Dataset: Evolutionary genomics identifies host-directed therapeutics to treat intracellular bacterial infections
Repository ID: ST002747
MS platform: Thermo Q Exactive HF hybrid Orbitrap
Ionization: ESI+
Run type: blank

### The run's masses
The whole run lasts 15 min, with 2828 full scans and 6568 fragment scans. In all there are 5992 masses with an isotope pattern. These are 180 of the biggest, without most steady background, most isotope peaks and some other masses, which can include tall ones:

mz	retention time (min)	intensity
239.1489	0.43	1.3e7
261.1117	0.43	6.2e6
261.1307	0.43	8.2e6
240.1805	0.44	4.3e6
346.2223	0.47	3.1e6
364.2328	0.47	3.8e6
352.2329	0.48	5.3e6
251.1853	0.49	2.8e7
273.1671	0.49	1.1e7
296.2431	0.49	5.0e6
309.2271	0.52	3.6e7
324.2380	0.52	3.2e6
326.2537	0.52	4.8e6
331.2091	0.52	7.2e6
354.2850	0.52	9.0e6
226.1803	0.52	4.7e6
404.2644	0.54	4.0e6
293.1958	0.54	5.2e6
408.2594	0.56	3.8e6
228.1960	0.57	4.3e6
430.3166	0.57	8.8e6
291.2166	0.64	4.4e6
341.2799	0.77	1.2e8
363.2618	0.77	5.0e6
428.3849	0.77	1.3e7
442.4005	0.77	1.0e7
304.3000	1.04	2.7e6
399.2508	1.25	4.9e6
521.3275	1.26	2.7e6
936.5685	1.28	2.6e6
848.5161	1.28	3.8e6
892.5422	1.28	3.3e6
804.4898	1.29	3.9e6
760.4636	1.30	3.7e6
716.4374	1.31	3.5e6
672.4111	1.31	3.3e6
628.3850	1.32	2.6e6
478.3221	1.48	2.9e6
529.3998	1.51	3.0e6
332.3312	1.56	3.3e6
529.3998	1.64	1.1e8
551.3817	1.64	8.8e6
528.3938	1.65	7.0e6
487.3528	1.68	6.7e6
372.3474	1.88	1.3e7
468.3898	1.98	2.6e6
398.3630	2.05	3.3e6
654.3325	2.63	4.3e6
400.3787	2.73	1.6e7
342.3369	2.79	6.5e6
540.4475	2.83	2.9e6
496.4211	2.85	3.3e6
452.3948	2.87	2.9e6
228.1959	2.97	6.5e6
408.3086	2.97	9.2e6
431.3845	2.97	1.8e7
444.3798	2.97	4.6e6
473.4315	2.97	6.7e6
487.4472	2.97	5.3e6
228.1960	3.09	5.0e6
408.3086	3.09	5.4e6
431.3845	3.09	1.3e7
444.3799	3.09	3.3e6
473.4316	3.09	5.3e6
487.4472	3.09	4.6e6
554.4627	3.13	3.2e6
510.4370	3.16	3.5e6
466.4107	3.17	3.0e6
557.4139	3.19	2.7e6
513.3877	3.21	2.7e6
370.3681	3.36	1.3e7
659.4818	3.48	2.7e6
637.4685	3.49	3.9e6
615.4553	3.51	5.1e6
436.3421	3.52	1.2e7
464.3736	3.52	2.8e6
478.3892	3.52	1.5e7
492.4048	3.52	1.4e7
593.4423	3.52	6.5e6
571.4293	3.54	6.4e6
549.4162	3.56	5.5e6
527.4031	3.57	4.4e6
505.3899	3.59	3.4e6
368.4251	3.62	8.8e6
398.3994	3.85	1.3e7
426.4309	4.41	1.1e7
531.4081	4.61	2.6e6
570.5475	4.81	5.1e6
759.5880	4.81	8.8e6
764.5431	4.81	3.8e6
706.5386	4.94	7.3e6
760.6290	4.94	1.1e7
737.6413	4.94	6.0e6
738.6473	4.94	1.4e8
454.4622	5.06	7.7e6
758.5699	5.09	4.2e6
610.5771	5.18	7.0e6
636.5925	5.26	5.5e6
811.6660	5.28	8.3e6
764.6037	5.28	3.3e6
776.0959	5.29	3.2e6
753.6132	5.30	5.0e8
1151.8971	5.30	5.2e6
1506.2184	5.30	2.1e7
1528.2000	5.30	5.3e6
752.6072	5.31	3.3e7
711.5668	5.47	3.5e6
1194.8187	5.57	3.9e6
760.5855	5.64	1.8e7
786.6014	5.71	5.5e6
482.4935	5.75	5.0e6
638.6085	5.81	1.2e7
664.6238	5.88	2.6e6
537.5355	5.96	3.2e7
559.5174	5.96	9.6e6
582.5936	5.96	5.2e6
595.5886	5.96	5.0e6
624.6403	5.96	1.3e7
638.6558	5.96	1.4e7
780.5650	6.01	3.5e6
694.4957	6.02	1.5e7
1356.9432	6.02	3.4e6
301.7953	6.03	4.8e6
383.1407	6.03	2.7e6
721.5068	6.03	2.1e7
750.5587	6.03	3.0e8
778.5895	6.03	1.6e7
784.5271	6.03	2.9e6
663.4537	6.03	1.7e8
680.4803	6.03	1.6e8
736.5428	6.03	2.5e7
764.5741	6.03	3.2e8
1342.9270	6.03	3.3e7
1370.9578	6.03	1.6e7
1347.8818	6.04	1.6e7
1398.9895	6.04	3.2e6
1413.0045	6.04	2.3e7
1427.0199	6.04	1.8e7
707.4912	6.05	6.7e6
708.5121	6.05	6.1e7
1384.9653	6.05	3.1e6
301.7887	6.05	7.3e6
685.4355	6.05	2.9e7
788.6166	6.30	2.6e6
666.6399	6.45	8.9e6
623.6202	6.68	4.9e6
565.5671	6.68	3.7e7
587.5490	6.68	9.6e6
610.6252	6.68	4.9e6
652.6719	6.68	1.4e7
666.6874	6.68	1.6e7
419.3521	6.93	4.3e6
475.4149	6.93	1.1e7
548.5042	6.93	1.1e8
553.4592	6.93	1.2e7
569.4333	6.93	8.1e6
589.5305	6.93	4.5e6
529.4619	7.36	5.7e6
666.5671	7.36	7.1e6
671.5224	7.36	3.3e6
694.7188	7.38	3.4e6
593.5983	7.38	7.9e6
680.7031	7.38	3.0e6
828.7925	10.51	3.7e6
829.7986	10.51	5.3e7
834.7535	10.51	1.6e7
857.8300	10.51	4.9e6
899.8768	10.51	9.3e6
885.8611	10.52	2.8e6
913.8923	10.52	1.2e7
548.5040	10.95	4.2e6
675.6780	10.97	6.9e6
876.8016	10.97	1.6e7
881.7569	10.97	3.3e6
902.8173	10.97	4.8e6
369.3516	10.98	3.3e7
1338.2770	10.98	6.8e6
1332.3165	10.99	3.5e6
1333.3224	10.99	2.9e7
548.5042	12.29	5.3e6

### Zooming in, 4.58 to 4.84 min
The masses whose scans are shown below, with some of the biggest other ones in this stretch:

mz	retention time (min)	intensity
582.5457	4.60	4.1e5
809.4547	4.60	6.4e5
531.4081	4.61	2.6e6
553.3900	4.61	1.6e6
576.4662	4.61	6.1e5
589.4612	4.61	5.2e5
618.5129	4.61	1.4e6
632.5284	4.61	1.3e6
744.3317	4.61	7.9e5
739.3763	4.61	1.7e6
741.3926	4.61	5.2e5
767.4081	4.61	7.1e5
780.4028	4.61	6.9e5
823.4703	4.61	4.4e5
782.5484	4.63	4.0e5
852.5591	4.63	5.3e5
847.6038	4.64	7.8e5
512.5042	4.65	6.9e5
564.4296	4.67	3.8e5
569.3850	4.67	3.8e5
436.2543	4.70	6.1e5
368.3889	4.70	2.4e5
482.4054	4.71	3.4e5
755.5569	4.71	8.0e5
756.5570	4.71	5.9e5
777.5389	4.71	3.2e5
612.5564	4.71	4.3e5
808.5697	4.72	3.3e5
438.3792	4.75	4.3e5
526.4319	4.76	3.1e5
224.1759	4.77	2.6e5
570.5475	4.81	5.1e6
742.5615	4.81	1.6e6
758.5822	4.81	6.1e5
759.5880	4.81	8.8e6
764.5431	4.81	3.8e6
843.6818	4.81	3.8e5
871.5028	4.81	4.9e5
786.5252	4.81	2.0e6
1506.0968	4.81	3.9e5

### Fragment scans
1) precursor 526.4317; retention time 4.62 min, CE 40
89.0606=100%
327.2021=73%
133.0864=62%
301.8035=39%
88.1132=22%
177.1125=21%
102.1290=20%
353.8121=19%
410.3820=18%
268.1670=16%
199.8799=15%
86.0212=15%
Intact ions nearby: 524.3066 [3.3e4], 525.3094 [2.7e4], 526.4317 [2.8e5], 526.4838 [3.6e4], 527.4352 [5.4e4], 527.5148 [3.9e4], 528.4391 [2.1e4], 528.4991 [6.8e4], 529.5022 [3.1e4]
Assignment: Ion formula C27H60NO8+; adduct and structure open. Confidence 0.94.

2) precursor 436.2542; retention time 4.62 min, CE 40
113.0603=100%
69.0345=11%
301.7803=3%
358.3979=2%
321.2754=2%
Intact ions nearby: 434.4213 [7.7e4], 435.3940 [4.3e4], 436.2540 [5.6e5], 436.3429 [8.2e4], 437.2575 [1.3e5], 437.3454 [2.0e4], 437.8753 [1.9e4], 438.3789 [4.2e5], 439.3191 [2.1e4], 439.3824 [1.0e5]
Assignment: Assigned product ions: 113.0603 C6H9O2+, 69.0345 C4H5O+. [M+NH4]+ of C20H34O9; best candidate, uncertain: C=C(C)C(=O)OCCOCCOCCOCCOCCOCCOC(=O)C(=C)C. Confidence 0.68.
Candidates for C20H34O9 [M+NH4]+, with the chance of each: C=C(C)C(=O)OCCOCCOCCOCCOCCOCCOC(=O)C(=C)C (0.68); none of these (0.32)

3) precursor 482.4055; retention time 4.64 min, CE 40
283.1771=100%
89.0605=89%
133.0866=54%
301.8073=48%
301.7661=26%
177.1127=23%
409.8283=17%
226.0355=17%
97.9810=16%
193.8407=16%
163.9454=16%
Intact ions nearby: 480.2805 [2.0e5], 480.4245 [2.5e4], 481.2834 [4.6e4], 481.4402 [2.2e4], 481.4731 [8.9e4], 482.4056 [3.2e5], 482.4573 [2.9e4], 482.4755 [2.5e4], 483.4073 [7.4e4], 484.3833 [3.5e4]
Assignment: [M+NH4]+ of C25H52O7; a weak lead is CCCCCCCCCCCCCOCCOCCOCCOCCOCCOCCO or something close to it. Confidence 0.51.
Candidates for C25H52O7 [M+NH4]+, with the chance of each: CCCCCCCCCCCCCOCCOCCOCCOCCOCCOCCO (0.30); none of these (0.70)

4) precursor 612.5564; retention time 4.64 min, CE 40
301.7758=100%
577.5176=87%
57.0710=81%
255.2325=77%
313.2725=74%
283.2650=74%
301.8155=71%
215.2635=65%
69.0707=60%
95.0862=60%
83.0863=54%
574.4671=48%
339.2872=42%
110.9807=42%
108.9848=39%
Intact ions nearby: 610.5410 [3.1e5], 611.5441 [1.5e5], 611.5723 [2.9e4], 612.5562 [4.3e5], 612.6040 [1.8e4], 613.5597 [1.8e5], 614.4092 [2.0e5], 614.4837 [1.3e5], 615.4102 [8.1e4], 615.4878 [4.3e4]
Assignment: Fragment formulas: 283.2650 C18H35O2+, 95.0862 C7H11+, 69.0707 C5H9+, 57.0710 C4H9+. Best ion formula, uncertain: C37H74NO5+.

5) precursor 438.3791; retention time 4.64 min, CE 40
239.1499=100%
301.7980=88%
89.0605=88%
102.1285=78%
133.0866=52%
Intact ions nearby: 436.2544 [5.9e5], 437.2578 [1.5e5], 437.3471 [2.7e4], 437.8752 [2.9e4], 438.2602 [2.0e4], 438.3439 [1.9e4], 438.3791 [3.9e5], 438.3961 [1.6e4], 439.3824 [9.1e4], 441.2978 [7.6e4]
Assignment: Best ion formula, uncertain: C23H52NO6+. Confidence 0.75.

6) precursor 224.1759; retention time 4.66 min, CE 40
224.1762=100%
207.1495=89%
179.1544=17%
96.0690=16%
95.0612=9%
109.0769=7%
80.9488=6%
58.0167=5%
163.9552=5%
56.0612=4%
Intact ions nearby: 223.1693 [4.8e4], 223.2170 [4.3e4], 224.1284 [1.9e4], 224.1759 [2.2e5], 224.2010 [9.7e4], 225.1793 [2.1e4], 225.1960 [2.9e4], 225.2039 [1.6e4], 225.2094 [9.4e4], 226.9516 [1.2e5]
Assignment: Losses from the precursor: NH3 to 207.1495, CH3NO to 179.1544. Best ion formula, uncertain: C12H22N3O+. This spectrum alone may not be enough to confirm it.

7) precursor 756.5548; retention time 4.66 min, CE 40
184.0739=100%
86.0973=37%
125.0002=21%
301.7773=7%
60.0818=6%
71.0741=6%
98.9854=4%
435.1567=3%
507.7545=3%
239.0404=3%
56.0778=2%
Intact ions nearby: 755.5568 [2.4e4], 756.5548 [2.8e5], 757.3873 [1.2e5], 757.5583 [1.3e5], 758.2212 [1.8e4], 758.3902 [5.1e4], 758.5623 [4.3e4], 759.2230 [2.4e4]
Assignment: Peaks explained: 184.0739 C5H15NO4P+, 125.0002 C2H6O4P+, 86.0973 C5H12N+, 60.0818 C3H10N+. Level 3: PC 34:3 | C42H78NO8P | [M+H]+. Sum composition; the individual chains are not resolved.

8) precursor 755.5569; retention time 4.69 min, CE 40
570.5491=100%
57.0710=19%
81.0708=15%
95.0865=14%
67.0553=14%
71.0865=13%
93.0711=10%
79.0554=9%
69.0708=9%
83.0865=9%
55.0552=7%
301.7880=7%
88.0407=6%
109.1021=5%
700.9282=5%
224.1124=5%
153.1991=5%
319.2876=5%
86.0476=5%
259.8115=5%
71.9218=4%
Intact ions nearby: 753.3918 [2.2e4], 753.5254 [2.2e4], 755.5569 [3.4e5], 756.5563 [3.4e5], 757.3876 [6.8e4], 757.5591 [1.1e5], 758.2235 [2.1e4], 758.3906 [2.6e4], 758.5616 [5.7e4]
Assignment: By mass alone: 95.0865 C7H11+, 83.0865 C6H11+, 81.0708 C6H9+, 71.0865 C5H11+, 69.0708 C5H9+.

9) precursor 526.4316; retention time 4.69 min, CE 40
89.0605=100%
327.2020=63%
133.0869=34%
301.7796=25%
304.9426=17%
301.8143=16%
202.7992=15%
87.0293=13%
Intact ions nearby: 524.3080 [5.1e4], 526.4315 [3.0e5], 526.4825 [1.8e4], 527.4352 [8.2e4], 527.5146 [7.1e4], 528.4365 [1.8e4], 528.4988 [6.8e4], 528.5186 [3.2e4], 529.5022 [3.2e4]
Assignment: Likely formula C27H56O8 ([M+NH4]+, ion C27H60NO8+).

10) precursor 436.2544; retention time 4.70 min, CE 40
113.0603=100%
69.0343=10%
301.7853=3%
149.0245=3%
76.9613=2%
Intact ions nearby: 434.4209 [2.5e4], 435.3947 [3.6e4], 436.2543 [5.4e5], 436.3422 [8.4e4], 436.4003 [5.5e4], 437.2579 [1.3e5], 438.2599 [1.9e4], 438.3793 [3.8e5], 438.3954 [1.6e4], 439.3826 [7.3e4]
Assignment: Likely formula C20H34O9 ([M+NH4]+, ion C20H38NO9+). Confidence 0.87.
Candidates for C20H34O9 [M+NH4]+, with the chance of each: C=C(C)C(=O)OCCOCCOCCOCCOCCOCCOC(=O)C(=C)C (0.57); none of these (0.43)

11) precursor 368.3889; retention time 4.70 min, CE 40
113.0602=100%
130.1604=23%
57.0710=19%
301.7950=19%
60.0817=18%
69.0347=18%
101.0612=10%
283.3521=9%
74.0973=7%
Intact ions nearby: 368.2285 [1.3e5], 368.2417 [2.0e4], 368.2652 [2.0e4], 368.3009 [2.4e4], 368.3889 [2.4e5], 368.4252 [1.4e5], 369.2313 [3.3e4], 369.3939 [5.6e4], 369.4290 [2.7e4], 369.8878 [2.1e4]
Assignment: By mass alone: 130.1604 C8H20N+, 113.0602 C6H9O2+, 74.0973 C4H12N+. The spectrum may be mixed.

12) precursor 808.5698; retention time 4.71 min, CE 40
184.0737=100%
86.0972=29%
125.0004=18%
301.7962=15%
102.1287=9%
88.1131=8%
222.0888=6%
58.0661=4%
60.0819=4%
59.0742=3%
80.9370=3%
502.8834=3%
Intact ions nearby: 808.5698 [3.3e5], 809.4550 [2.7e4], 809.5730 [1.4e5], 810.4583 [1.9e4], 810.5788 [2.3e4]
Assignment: Assigned product ions: 184.0737 C5H15NO4P+, 125.0004 C2H6O4P+, 86.0972 C5H12N+. [M+H]+ of C42H82NO11P; a weak lead is CCCCCCCCCCCCCCCC(=O)OCC(COP(=O)([O-])OCC[N+](C)(C)C)OC(=O)CCCCCCCC1OOC(CCCCCCCC)O1 or something close to it. Confidence 0.52.
Candidates for C42H82NO11P [M+H]+, with the chance of each: CCCCCCCCCCCCCCCC(=O)OCC(COP(=O)([O-])OCC[N+](C)(C)C)OC(=O)CCCCCCCC1OOC(CCCCCCCC)O1 (0.33); none of these (0.67)

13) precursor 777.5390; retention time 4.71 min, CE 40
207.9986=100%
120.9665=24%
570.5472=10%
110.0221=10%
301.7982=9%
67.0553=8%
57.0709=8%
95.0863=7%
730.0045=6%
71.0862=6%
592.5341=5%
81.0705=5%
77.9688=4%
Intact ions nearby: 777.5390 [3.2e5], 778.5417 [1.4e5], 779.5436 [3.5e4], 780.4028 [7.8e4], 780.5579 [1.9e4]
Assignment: Best ion formula, uncertain: C40H78N2O10P+. Another ion of the same compound would help confirm this. Confidence 0.68.

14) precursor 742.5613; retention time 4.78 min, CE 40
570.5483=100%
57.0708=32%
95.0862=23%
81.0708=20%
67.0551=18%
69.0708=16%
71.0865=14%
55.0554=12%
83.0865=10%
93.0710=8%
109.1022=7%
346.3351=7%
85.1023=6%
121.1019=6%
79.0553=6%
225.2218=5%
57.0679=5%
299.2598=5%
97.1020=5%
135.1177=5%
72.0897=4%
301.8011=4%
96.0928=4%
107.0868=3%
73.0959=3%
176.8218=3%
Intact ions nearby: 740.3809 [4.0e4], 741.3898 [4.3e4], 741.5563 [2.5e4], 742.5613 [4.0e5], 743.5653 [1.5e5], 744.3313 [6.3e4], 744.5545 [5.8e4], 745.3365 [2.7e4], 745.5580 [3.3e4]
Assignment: By mass alone: 95.0862 C7H11+, 81.0708 C6H9+, 71.0865 C5H11+, 69.0708 C5H9+, 67.0551 C5H7+.

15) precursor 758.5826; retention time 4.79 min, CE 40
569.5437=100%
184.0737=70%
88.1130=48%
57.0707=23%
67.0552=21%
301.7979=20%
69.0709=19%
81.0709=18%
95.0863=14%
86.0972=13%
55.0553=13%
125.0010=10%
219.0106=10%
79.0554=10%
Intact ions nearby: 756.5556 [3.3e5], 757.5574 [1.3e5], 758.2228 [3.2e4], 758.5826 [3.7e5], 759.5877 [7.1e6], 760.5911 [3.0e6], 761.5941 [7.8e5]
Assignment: By mass alone: 88.1130 C5H14N+, 81.0709 C6H9+, 69.0709 C5H9+, 67.0552 C5H7+, 57.0707 C4H9+.

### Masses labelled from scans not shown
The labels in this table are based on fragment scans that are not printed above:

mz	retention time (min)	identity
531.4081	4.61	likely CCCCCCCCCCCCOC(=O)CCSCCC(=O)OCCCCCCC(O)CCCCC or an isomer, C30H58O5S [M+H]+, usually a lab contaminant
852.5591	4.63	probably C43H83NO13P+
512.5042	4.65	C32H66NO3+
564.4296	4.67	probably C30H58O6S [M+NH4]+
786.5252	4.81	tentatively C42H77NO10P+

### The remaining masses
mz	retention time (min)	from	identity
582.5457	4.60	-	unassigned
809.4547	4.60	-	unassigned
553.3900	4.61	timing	probably [M+Na]+ of the molecule that gives 531.4081 (likely CCCCCCCCCCCCOC(=O)CCSCCC(=O)OCCCCCCC(O)CCCCC or an isomer), usually a lab contaminant
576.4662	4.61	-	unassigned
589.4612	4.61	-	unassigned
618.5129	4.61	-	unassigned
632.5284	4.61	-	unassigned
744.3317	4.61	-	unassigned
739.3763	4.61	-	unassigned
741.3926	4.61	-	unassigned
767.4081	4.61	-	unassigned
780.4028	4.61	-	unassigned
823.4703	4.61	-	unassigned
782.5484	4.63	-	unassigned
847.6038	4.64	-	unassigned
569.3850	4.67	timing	probably [M+Na]+ of the molecule that gives 564.4296 (C30H58O6S)
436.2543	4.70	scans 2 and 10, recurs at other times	tentatively C=C(C)C(=O)OCCOCCOCCOCCOCCOCCOC(=O)C(=C)C, C20H34O9 [M+NH4]+, usually a lab contaminant (perhaps background, or a peak's tail)
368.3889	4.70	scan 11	unassigned
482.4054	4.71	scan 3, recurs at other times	tentatively CCCCCCCCCCCCCOCCOCCOCCOCCOCCOCCO or an isomer, C25H52O7 [M+NH4]+, usually a lab contaminant (perhaps background, or a peak's tail)
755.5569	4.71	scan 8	unassigned
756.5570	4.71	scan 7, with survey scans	probably an isotope peak of 755.5569, and not the ion that its scan alone suggests
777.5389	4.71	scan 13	tentatively C40H78N2O10P+
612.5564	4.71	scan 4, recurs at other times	tentatively C37H74NO5+ (perhaps background, or a peak's tail)
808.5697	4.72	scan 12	tentatively CCCCCCCCCCCCCCCC(=O)OCC(COP(=O)([O-])OCC[N+](C)(C)C)OC(=O)CCCCCCCC1OOC(CCCCCCCC)O1 or an isomer, C42H82NO11P [M+H]+
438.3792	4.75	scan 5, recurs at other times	tentatively C23H52NO6+ (perhaps background, or a peak's tail)
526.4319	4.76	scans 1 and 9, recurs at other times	probably C27H56O8 [M+NH4]+ (perhaps background, or a peak's tail)
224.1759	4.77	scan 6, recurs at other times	tentatively C12H22N3O+ (perhaps background, or a peak's tail)
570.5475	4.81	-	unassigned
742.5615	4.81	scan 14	unassigned
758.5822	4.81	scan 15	unassigned
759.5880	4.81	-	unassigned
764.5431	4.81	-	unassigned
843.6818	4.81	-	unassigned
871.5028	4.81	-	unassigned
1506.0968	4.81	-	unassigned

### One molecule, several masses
- At 4.61 min, 2 masses probably come from one molecule, likely CCCCCCCCCCCCOC(=O)CCSCCC(=O)OCCCCCCC(O)CCCCC or an isomer (C30H58O5S), usually a lab contaminant: 531.4081 [M+H]+ and 553.3900 [M+Na]+.
- At 4.67 min, 2 masses probably come from one molecule, C30H58O6S: 564.4296 [M+NH4]+ and 569.3850 [M+Na]+.